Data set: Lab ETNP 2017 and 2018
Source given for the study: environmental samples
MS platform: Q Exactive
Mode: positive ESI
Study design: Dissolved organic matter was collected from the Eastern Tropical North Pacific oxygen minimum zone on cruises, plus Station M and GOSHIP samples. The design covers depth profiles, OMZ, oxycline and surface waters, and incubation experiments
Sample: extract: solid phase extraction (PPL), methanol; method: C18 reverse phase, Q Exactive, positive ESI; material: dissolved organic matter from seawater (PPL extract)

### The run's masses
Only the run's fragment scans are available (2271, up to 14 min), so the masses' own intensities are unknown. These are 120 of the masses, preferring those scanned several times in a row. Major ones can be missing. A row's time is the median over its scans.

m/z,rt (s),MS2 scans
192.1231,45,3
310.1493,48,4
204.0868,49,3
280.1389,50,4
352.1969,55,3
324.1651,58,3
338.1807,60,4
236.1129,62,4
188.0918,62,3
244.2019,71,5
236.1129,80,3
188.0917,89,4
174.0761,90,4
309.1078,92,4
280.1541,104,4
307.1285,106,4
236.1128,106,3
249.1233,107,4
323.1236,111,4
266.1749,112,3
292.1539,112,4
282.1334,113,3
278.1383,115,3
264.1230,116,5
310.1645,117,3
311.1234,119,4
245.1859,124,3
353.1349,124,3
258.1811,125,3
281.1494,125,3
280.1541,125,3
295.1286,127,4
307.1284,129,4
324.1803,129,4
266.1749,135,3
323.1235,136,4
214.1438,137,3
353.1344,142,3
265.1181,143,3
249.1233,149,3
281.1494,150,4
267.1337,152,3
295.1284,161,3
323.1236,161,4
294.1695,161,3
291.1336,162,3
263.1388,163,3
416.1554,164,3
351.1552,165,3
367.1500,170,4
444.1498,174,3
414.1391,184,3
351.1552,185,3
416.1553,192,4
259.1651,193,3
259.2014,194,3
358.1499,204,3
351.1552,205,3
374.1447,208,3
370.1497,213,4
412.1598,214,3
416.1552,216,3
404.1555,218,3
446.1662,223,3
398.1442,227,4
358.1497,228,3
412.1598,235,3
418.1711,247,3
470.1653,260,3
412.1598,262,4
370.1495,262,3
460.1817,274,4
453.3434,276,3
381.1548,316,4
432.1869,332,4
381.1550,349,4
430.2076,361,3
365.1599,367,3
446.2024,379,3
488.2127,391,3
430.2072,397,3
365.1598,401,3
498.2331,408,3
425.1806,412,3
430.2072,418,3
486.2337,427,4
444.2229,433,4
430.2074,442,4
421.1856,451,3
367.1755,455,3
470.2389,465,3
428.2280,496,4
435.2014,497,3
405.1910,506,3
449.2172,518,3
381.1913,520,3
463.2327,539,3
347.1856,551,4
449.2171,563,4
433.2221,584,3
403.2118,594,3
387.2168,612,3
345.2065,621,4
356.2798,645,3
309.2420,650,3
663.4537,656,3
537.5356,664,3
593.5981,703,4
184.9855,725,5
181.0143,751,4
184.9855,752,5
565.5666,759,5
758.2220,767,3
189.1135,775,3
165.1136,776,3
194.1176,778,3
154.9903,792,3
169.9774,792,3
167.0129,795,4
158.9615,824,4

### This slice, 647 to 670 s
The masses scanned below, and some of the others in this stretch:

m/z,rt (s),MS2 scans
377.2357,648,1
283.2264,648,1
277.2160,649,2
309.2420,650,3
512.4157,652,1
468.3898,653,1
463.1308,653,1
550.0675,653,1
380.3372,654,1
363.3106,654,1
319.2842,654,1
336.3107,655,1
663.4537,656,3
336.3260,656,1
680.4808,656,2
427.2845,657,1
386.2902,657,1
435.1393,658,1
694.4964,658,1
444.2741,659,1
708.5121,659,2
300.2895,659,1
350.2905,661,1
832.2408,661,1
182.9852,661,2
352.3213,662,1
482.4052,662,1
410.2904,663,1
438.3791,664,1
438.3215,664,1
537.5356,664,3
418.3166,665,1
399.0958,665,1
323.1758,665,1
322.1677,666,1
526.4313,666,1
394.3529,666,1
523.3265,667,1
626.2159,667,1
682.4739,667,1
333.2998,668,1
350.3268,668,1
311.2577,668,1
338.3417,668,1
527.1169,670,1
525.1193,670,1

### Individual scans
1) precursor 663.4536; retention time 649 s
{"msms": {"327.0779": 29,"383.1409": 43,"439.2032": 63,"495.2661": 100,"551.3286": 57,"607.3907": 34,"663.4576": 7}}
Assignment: [M+H]+ of Tris(2,4-di-tert-butylphenyl)phosphate (C42H63O4P); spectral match. CC(C)(C)c1ccc(OP(=O)(Oc2ccc(C(C)(C)C)cc2C(C)(C)C)Oc2ccc(C(C)(C)C)cc2C(C)(C)C)c(C(C)(C)C)c1.
Annotated peaks: 663.4576 precursor; 607.3907 C38H56O4P+ (loss of C4H8); 551.3286 C34H48O4P+; 495.2661 C30H40O4P+; 439.2032 C26H32O4P+; 383.1409 C22H24O4P+

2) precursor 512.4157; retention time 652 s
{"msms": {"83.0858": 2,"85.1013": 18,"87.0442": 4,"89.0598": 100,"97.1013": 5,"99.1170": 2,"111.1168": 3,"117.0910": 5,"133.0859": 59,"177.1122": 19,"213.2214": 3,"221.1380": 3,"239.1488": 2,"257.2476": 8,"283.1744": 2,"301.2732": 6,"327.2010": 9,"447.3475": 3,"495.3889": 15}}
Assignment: [M+NH4]+ of C26H54O8; probably Dodecylheptaglycol, CCCCCCCCCCCCOCCOCCOCCOCCOCCOCCOCCO or a near isomer.
Annotated peaks: 495.3889 C26H55O8+ (loss of NH3); 327.2010 C14H31O8+; 257.2476 C16H33O2+; 177.1122 C8H17O4+; 133.0859 C6H13O3+; 117.0910 C6H13O2+; 97.1013 C7H13+; 89.0598 C4H9O2+; 85.1013 C6H13+

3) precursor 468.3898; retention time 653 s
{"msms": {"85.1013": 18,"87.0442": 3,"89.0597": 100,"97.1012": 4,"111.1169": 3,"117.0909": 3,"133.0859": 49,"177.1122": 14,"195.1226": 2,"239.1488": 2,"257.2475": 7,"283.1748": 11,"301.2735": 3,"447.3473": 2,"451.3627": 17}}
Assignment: C24H54NO7+; most likely C24H50O7 as [M+NH4]+. No structure assigned.
Chance of each structure for C24H50O7 [M+NH4]+: Hexaethylene glycol monododecyl ether, CCCCCCCCCCCCOCCOCCOCCOCCOCCOCCO (38%); CCCCCCCCCCC(C)OCCOCCOCCOCCOCCOCCO (in silico) (5%); other (57%)
Annotated peaks: 451.3627 C24H51O7+ (loss of NH3); 283.1748 C12H27O7+; 257.2475 C16H33O2+; 85.1013 C6H13+

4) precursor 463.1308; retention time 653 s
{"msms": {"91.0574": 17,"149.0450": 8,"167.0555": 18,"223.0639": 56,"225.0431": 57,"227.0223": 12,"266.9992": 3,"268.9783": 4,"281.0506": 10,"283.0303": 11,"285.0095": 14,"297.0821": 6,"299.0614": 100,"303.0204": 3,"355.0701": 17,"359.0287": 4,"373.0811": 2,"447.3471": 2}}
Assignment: [M+H-2H2O]+ of C23H25F3N2O5S; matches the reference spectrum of CC1CN(c2ccc(OC(F)(F)F)cc2)CC(C)N1S(=O)(=O)c1cccc2c1CC(C(=O)O)C2.
Annotated peaks: 359.0287 C17H9F2N2O3S+; 303.0204 C15H6F3N2S+; 91.0574 C4H11S+

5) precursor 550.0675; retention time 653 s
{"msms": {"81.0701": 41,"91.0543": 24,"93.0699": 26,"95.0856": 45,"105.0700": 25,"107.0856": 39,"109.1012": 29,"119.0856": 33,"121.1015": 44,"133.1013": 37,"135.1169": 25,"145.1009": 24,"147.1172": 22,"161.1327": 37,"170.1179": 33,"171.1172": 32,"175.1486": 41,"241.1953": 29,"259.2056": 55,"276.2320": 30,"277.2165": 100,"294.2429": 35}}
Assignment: Fragments with one fitting formula: 171.1172 C13H15+, 170.1179 C9H16NO2+, 161.1327 C12H17+, 147.1172 C11H15+, 145.1009 C11H13+, 135.1169 C10H15+, 133.1013 C10H13+, 121.1015 C9H13+, 119.0856 C9H11+, 109.1012 C8H13+, 107.0856 C8H11+, 105.0700 C8H9+, 95.0856 C7H11+, 93.0699 C7H9+, 91.0543 C7H7+, 81.0701 C6H9+. Possible markers: 91.0543 (benzyl or tropylium). No formula scored well. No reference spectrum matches.

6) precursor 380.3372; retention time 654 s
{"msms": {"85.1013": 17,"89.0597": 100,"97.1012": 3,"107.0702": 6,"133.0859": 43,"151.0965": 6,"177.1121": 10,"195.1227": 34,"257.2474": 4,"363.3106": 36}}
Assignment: [M+NH4]+ of C20H42O5; probably 3,6,9,12-Tetraoxatetracosan-1-ol, CCCCCCCCCCCCOCCOCCOCCOCCO or a near isomer.
Annotated peaks: 363.3106 C20H43O5+ (loss of NH3); 195.1227 C8H19O5+; 151.0965 C6H15O4+; 107.0702 C4H11O3+; 85.1013 C6H13+

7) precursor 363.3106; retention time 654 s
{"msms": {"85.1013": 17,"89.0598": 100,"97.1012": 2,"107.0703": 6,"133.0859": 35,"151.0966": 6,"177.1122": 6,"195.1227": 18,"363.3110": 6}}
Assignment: Appears at about the same time as scan 6, and together they fit one molecule, C20H42O5, as [M+NH4]+ there and [M+H]+ here. The ion is then C20H43O5+.
Annotated peaks: 363.3110 precursor; 195.1227 C8H19O5+; 151.0966 C6H15O4+; 107.0703 C4H11O3+; 85.1013 C6H13+

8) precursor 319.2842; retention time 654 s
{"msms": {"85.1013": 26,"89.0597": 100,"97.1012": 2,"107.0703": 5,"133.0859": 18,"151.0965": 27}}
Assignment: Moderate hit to Triethylene Glycol Monododecyl Ether, CCCCCCCCCCCCOCCOCCOCCO; C18H38O4 as [M+H]+. The formula is firmer than the structure. Chain isomers are possible.
Annotated peaks: 151.0965 C6H15O4+; 107.0703 C4H11O3+; 97.1012 C7H13+; 85.1013 C6H13+

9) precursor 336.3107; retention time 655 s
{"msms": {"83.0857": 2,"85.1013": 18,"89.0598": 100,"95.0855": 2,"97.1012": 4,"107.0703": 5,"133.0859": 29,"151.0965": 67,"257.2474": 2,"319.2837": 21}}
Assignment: Appears at about the same time as scan 8, and together they fit one molecule, C18H38O4, as [M+H]+ there and [M+NH4]+ here. [M+NH4]+ of C18H38O4; probably Triethylene Glycol Monododecyl Ether, CCCCCCCCCCCCOCCOCCOCCO or a near isomer.
Annotated peaks: 319.2837 C18H39O4+ (loss of NH3); 151.0965 C6H15O4+; 107.0703 C4H11O3+; 85.1013 C6H13+

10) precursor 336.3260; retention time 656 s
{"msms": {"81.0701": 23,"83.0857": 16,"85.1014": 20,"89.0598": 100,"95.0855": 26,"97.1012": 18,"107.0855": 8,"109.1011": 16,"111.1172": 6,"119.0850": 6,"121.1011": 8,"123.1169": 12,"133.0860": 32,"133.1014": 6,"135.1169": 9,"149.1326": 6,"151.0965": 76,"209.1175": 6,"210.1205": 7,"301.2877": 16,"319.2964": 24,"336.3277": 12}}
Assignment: Best ion formula, uncertain: C22H42NO+. This scan alone may not settle the call. Much of the strong signal is not assigned to this ion.

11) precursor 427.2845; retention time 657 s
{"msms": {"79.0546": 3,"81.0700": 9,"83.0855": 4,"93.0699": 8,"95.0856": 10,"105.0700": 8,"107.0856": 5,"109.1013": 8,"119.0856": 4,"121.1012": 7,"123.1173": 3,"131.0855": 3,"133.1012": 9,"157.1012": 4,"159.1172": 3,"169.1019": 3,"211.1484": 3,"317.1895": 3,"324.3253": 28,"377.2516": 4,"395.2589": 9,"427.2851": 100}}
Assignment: Best ion formula, uncertain: C27H39O4+.
Annotated peaks: 427.2851 precursor; 395.2589 C26H35O3+ (loss of CH4O); 211.1484 C16H19+; 169.1019 C13H13+; 159.1172 C12H15+; 157.1012 C12H13+; 133.1012 C10H13+; 131.0855 C10H11+; 123.1173 C9H15+; 121.1012 C9H13+; 119.0856 C9H11+; 109.1013 C8H13+; 107.0856 C8H11+; 105.0700 C8H9+; 95.0856 C7H11+; 93.0699 C7H9+; 83.0855 C6H11+; 81.0700 C6H9+; 79.0546 C6H7+

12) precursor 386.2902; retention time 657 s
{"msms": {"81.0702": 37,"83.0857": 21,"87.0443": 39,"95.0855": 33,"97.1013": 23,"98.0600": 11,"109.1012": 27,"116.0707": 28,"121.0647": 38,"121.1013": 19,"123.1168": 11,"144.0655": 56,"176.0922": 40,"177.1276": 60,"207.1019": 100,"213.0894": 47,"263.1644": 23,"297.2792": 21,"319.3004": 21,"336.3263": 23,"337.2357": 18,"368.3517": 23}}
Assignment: Best ion formula, uncertain: C21H40NO5+.
Annotated peaks: 337.2357 C20H33O4+; 297.2792 C19H37O2+ (loss of C2H3NO3); 207.1019 C12H15O3+; 177.1276 C12H17O+; 176.0922 C7H14NO4+; 144.0655 C6H10NO3+; 123.1168 C9H15+; 121.1013 C9H13+; 121.0647 C8H9O+; 116.0707 C5H10NO2+; 109.1012 C8H13+; 98.0600 C5H8NO+; 97.1013 C7H13+; 95.0855 C7H11+; 87.0443 C4H7O2+; 83.0857 C6H11+; 81.0702 C6H9+

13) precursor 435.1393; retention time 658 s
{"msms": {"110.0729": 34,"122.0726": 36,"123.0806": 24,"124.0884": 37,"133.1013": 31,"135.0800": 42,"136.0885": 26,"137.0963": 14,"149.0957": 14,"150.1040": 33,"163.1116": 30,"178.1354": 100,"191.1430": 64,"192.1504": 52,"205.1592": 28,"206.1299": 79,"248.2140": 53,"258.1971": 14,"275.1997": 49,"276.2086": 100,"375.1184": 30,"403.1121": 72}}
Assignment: Losses from the precursor: CH4O to 403.1121, C2H4O2 to 375.1184. Fragments with one fitting formula: 163.1116 C11H15O+, 137.0963 C9H13O+, 133.1013 C10H13+, 123.0806 C8H11O+. Candidate ion formulas, none certain: C20H28BrN4O2+, score 0.19. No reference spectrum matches.

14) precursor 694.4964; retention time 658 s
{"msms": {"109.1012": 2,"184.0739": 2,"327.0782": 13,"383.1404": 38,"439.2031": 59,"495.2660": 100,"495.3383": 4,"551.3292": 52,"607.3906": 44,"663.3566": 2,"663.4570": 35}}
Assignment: Candidate ion formulas, none certain: C43H69NO4P+, score 0.13. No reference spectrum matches.

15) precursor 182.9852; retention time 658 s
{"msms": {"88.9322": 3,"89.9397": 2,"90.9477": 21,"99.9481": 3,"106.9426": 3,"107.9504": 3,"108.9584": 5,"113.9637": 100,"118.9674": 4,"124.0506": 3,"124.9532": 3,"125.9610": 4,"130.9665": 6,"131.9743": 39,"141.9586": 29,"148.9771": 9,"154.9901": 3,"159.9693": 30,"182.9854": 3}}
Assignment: Probably not a sample metabolite as such: iron adduct ion, FeC5H7N2O2+.

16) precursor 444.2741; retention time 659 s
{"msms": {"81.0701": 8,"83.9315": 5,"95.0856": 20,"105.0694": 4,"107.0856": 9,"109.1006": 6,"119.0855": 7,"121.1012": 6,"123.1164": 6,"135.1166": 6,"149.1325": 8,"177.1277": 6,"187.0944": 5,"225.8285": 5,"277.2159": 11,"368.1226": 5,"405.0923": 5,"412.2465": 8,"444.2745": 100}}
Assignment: Losses from the precursor: CH4O to 412.2465. Candidate ion formulas, none certain: C26H38NO5+, score 0.77. If C26H38NO5+: peaks explained: 412.2465 C25H34NO4+, 277.2159 C18H29O2+, 177.1277 C12H17O+, 149.1325 C11H17+, 135.1166 C10H15+, 123.1164 C9H15+, 121.1012 C9H13+, 119.0855 C9H11+, 109.1006 C8H13+, 107.0856 C8H11+, 105.0694 C8H9+, 95.0856 C7H11+, 81.0701 C6H9+. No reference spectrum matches.

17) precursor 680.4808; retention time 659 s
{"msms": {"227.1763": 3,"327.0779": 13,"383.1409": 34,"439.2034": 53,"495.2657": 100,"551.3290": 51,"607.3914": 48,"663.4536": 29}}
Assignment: Comes out with scan 1, and together they fit one molecule, C42H63O4P, as [M+H]+ there and [M+NH4]+ here. [M+NH4]+ of C42H63O4P, probably Tris(2,4-di-tert-butylphenyl)phosphate, CC(C)(C)c1ccc(OP(=O)(Oc2ccc(C(C)(C)C)cc2C(C)(C)C)Oc2ccc(C(C)(C)C)cc2C(C)(C)C)c(C(C)(C)C)c1.
Chance of each structure for C42H63O4P [M+NH4]+: Tris(2,4-di-tert-butylphenyl)phosphate, CC(C)(C)c1ccc(OP(=O)(Oc2ccc(C(C)(C)C)cc2C(C)(C)C)Oc2ccc(C(C)(C)C)cc2C(C)(C)C)c(C(C)(C)C)c1 (84%); other (16%)
Annotated peaks: 663.4536 C42H64O4P+ (loss of NH3); 607.3914 C38H56O4P+ (loss of C4H11N); 551.3290 C34H48O4P+; 495.2657 C30H40O4P+; 439.2034 C26H32O4P+; 383.1409 C22H24O4P+; 327.0779 C18H16O4P+

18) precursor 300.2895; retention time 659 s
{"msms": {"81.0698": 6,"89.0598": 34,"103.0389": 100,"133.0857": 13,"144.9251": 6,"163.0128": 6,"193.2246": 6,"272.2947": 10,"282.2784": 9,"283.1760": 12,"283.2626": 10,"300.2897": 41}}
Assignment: Composition C18H38NO2+; not identified further. May be an in-source fragment. Much of the strong signal is not assigned to this ion.

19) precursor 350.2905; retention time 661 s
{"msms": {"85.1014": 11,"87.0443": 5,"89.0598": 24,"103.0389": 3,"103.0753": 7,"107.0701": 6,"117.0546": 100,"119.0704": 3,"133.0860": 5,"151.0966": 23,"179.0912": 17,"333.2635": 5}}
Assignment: C18H40NO5+; most likely C18H36O5 as [M+NH4]+. No structure assigned.
Chance of each structure for C18H36O5 [M+NH4]+: CCCCCCCCCCCOCCOCCOCC(=O)OC (in silico) (8%); CCCCCCCCCCCOCCOCCOCCOC=O (in silico) (4%); other (88%)
Annotated peaks: 333.2635 C18H37O5+ (loss of NH3); 179.0912 C7H15O5+; 151.0966 C6H15O4+; 117.0546 C5H9O3+; 107.0701 C4H11O3+; 103.0753 C5H11O2+; 87.0443 C4H7O2+; 85.1014 C6H13+

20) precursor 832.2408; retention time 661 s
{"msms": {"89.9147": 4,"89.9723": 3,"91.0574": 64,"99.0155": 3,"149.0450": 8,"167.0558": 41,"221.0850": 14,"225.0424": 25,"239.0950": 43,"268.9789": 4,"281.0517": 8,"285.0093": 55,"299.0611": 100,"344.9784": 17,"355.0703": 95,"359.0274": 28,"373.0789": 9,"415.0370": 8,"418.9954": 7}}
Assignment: Likely siloxane background ion.

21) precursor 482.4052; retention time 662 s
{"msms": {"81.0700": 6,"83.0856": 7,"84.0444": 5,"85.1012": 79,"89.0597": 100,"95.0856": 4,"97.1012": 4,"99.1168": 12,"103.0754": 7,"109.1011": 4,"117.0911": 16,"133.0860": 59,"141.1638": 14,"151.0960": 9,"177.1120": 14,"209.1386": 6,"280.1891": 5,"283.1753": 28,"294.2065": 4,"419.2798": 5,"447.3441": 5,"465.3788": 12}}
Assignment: C25H56NO7+; most likely C25H52O7 as [M+NH4]+. No structure assigned.
Annotated peaks: 465.3788 C25H53O7+ (loss of NH3); 283.1753 C12H27O7+; 209.1386 C9H21O5+; 151.0960 C6H15O4+; 141.1638 C10H21+; 117.0911 C6H13O2+; 109.1011 C8H13+; 103.0754 C5H11O2+; 99.1168 C7H15+; 97.1012 C7H13+; 95.0856 C7H11+; 85.1012 C6H13+; 83.0856 C6H11+; 81.0700 C6H9+

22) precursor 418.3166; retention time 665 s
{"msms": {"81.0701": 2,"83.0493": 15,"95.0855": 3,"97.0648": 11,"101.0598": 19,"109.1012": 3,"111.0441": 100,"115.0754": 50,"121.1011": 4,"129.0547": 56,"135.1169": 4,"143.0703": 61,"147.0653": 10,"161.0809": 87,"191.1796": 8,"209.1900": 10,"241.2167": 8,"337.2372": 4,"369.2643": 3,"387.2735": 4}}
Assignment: C22H44NO6+; most likely C22H40O6 as [M+NH4]+. No structure assigned.
Annotated peaks: 387.2735 C21H39O6+ (loss of CH5N); 337.2372 C20H33O4+; 241.2167 C15H29O2+; 209.1900 C14H25O+; 191.1796 C14H23+; 161.0809 C7H13O4+; 147.0653 C6H11O4+; 143.0703 C7H11O3+; 135.1169 C10H15+; 129.0547 C6H9O3+; 121.1011 C9H13+; 115.0754 C6H11O2+; 111.0441 C6H7O2+; 101.0598 C5H9O2+; 97.0648 C6H9O+; 83.0493 C5H7O+

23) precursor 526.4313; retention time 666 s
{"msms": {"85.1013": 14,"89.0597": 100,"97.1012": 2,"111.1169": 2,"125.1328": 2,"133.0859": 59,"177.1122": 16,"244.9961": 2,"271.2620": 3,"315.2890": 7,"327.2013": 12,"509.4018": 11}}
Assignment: C27H60NO8+; most likely C27H56O8 as [M+NH4]+. No structure assigned.
Chance of each structure for C27H56O8 [M+NH4]+: CCCCCCCCCCCCCOCCOCCOCCOCCOCCOCCOCCO (19%); CCCCCCCCCCCC(C)OCCOCCOCCOCCOCCOCCOCCO (in silico) (10%); other (71%)
Annotated peaks: 327.2013 C14H31O8+; 85.1013 C6H13+

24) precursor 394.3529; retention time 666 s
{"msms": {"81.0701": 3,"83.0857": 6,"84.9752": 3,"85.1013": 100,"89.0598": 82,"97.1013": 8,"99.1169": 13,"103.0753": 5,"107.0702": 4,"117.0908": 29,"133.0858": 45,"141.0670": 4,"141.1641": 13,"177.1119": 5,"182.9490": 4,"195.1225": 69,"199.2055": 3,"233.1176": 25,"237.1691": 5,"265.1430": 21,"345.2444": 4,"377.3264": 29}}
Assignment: C21H48NO5+; most likely C21H44O5 as [M+NH4]+. No structure assigned. Likely class: Organooxygen compounds.
Chance of each structure for C21H44O5 [M+NH4]+: 2-[2-[2-(2-tridecoxyethoxy)ethoxy]ethoxy]ethanol, CCCCCCCCCCCCCOCCOCCOCCOCCO (27%); CCCCCCCCCCCCOCCCOCCOCCOCCO (in silico) (4%); other (69%)
Annotated peaks: 377.3264 C21H45O5+ (loss of NH3); 237.1691 C11H25O5+; 195.1225 C8H19O5+; 141.1641 C10H21+; 117.0908 C6H13O2+; 107.0702 C4H11O3+; 103.0753 C5H11O2+; 99.1169 C7H15+; 97.1013 C7H13+; 85.1013 C6H13+; 83.0857 C6H11+

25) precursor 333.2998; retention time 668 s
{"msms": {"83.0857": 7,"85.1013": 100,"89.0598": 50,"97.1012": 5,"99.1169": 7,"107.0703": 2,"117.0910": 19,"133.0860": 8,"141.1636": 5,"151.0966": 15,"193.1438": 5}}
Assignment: Composition C19H41O4+; not identified further.
Annotated peaks: 193.1438 C9H21O4+; 151.0966 C6H15O4+; 141.1636 C10H21+; 117.0910 C6H13O2+; 99.1169 C7H15+; 97.1012 C7H13+; 85.1013 C6H13+; 83.0857 C6H11+

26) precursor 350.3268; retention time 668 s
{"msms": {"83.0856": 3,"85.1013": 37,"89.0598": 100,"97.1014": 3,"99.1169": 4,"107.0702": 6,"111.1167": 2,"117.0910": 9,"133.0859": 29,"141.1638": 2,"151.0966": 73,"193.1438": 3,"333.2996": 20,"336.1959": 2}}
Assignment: Tentatively 2-[2-(2-tridecoxyethoxy)ethoxy]ethanol, CCCCCCCCCCCCCOCCOCCOCCO or a related isomer (C19H40O4, [M+NH4]+).
Annotated peaks: 333.2996 C19H41O4+ (loss of NH3); 151.0966 C6H15O4+; 117.0910 C6H13O2+; 107.0702 C4H11O3+; 85.1013 C6H13+

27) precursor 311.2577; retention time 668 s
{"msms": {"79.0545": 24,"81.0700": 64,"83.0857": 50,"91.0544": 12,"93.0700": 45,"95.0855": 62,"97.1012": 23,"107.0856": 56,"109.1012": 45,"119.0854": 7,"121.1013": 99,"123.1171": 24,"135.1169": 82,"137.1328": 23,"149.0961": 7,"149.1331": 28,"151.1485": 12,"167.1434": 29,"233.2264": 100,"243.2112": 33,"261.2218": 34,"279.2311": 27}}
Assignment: Composition C19H35O3+; not identified further.
Annotated peaks: 279.2311 C18H31O2+ (loss of CH4O); 261.2218 C18H29O+; 243.2112 C18H27+; 233.2264 C17H29+ (loss of C2H6O3); 167.1434 C11H19O+; 151.1485 C11H19+; 149.1331 C11H17+; 149.0961 C10H13O+; 137.1328 C10H17+; 135.1169 C10H15+; 123.1171 C9H15+; 121.1013 C9H13+; 119.0854 C9H11+; 109.1012 C8H13+; 107.0856 C8H11+; 97.1012 C7H13+; 95.0855 C7H11+; 93.0700 C7H9+; 91.0544 C7H7+; 83.0857 C6H11+; 81.0700 C6H9+; 79.0545 C6H7+

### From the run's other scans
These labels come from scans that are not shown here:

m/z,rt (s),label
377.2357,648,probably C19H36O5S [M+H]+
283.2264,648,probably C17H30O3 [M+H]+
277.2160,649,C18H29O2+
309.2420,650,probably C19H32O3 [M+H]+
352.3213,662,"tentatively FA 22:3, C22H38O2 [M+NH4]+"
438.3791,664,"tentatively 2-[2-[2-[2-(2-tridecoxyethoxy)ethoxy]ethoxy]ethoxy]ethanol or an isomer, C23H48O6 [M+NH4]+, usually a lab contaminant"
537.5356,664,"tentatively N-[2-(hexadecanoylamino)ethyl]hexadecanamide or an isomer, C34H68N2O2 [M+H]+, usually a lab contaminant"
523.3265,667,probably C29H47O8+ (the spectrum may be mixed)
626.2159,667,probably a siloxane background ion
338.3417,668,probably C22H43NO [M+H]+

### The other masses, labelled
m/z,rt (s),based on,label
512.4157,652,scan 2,"likely Dodecylheptaglycol or an isomer, C26H54O8 [M+NH4]+, usually a lab contaminant"
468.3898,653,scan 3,"probably C24H50O7 [M+NH4]+, in a PEG-type series, so probably a contaminant"
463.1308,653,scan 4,"putatively CC1CN(c2ccc(OC(F)(F)F)cc2)CC(C)N1S(=O)(=O)c1cccc2c1CC(C(=O)O)C2, C23H25F3N2O5S [M+H-2H2O]+"
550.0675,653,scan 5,no label
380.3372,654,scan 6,"likely 3,6,9,12-Tetraoxatetracosan-1-ol or an isomer, C20H42O5 [M+NH4]+, usually a lab contaminant"
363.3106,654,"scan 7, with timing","probably [M+H]+ of the molecule that gives 380.3372 (likely 3,6,9,12-Tetraoxatetracosan-1-ol or an isomer), usually a lab contaminant"
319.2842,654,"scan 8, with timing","probably [M+H]+ of the molecule that gives 336.3107 (likely Triethylene Glycol Monododecyl Ether or an isomer), usually a lab contaminant"
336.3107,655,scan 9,"likely Triethylene Glycol Monododecyl Ether or an isomer, C18H38O4 [M+NH4]+, usually a lab contaminant"
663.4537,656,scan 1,"putatively Tris(2,4-di-tert-butylphenyl)phosphate, C42H63O4P [M+H]+, usually a lab contaminant"
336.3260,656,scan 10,tentatively C22H42NO+ (the spectrum may be mixed)
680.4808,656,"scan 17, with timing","probably [M+NH4]+ of the molecule that gives 663.4537 (putatively Tris(2,4-di-tert-butylphenyl)phosphate), usually a lab contaminant"
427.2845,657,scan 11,tentatively C27H39O4+
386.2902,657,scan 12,tentatively C21H40NO5+
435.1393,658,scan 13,no label
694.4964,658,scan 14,no label
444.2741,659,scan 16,no label
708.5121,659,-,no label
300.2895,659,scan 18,probably C18H38NO2+ (the spectrum may be mixed)
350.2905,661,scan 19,probably C18H36O5 [M+NH4]+
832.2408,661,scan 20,probably a siloxane background ion
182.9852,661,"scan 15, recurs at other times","probably an iron adduct ion (perhaps background, or a peak's tail)"
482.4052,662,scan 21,"probably C25H52O7 [M+NH4]+, in a PEG-type series, so probably a contaminant"
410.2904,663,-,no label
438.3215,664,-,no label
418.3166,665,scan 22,probably C22H40O6 [M+NH4]+
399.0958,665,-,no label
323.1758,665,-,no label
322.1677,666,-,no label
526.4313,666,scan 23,"probably C27H56O8 [M+NH4]+, in a PEG-type series, so probably a contaminant"
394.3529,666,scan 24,"probably C21H44O5 [M+NH4]+, in a PEG-type series, so probably a contaminant"
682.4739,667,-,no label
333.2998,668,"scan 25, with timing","probably [M+H]+ of the molecule that gives 350.3268 (tentatively 2-[2-(2-tridecoxyethoxy)ethoxy]ethanol or an isomer), usually a lab contaminant"
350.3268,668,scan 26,"tentatively 2-[2-(2-tridecoxyethoxy)ethoxy]ethanol or an isomer, C19H40O4 [M+NH4]+, usually a lab contaminant"
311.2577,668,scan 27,C19H35O3+
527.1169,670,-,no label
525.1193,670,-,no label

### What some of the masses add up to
- At 654 s, 2 masses probably come from one molecule, likely 3,6,9,12-Tetraoxatetracosan-1-ol or an isomer (C20H42O5), usually a lab contaminant: 380.3372 [M+NH4]+ and 363.3106 [M+H]+.
- At 655 s, 2 masses probably come from one molecule, likely Triethylene Glycol Monododecyl Ether or an isomer (C18H38O4), usually a lab contaminant: 336.3107 [M+NH4]+ and 319.2842 [M+H]+.
- At 656 s, 2 masses probably come from one molecule, putatively Tris(2,4-di-tert-butylphenyl)phosphate (C42H63O4P), usually a lab contaminant: 663.4537 [M+H]+ and 680.4808 [M+NH4]+.
- At 668 s, 2 masses probably come from one molecule, tentatively 2-[2-(2-tridecoxyethoxy)ethoxy]ethanol or an isomer (C19H40O4), usually a lab contaminant: 350.3268 [M+NH4]+ and 333.2998 [M+H]+.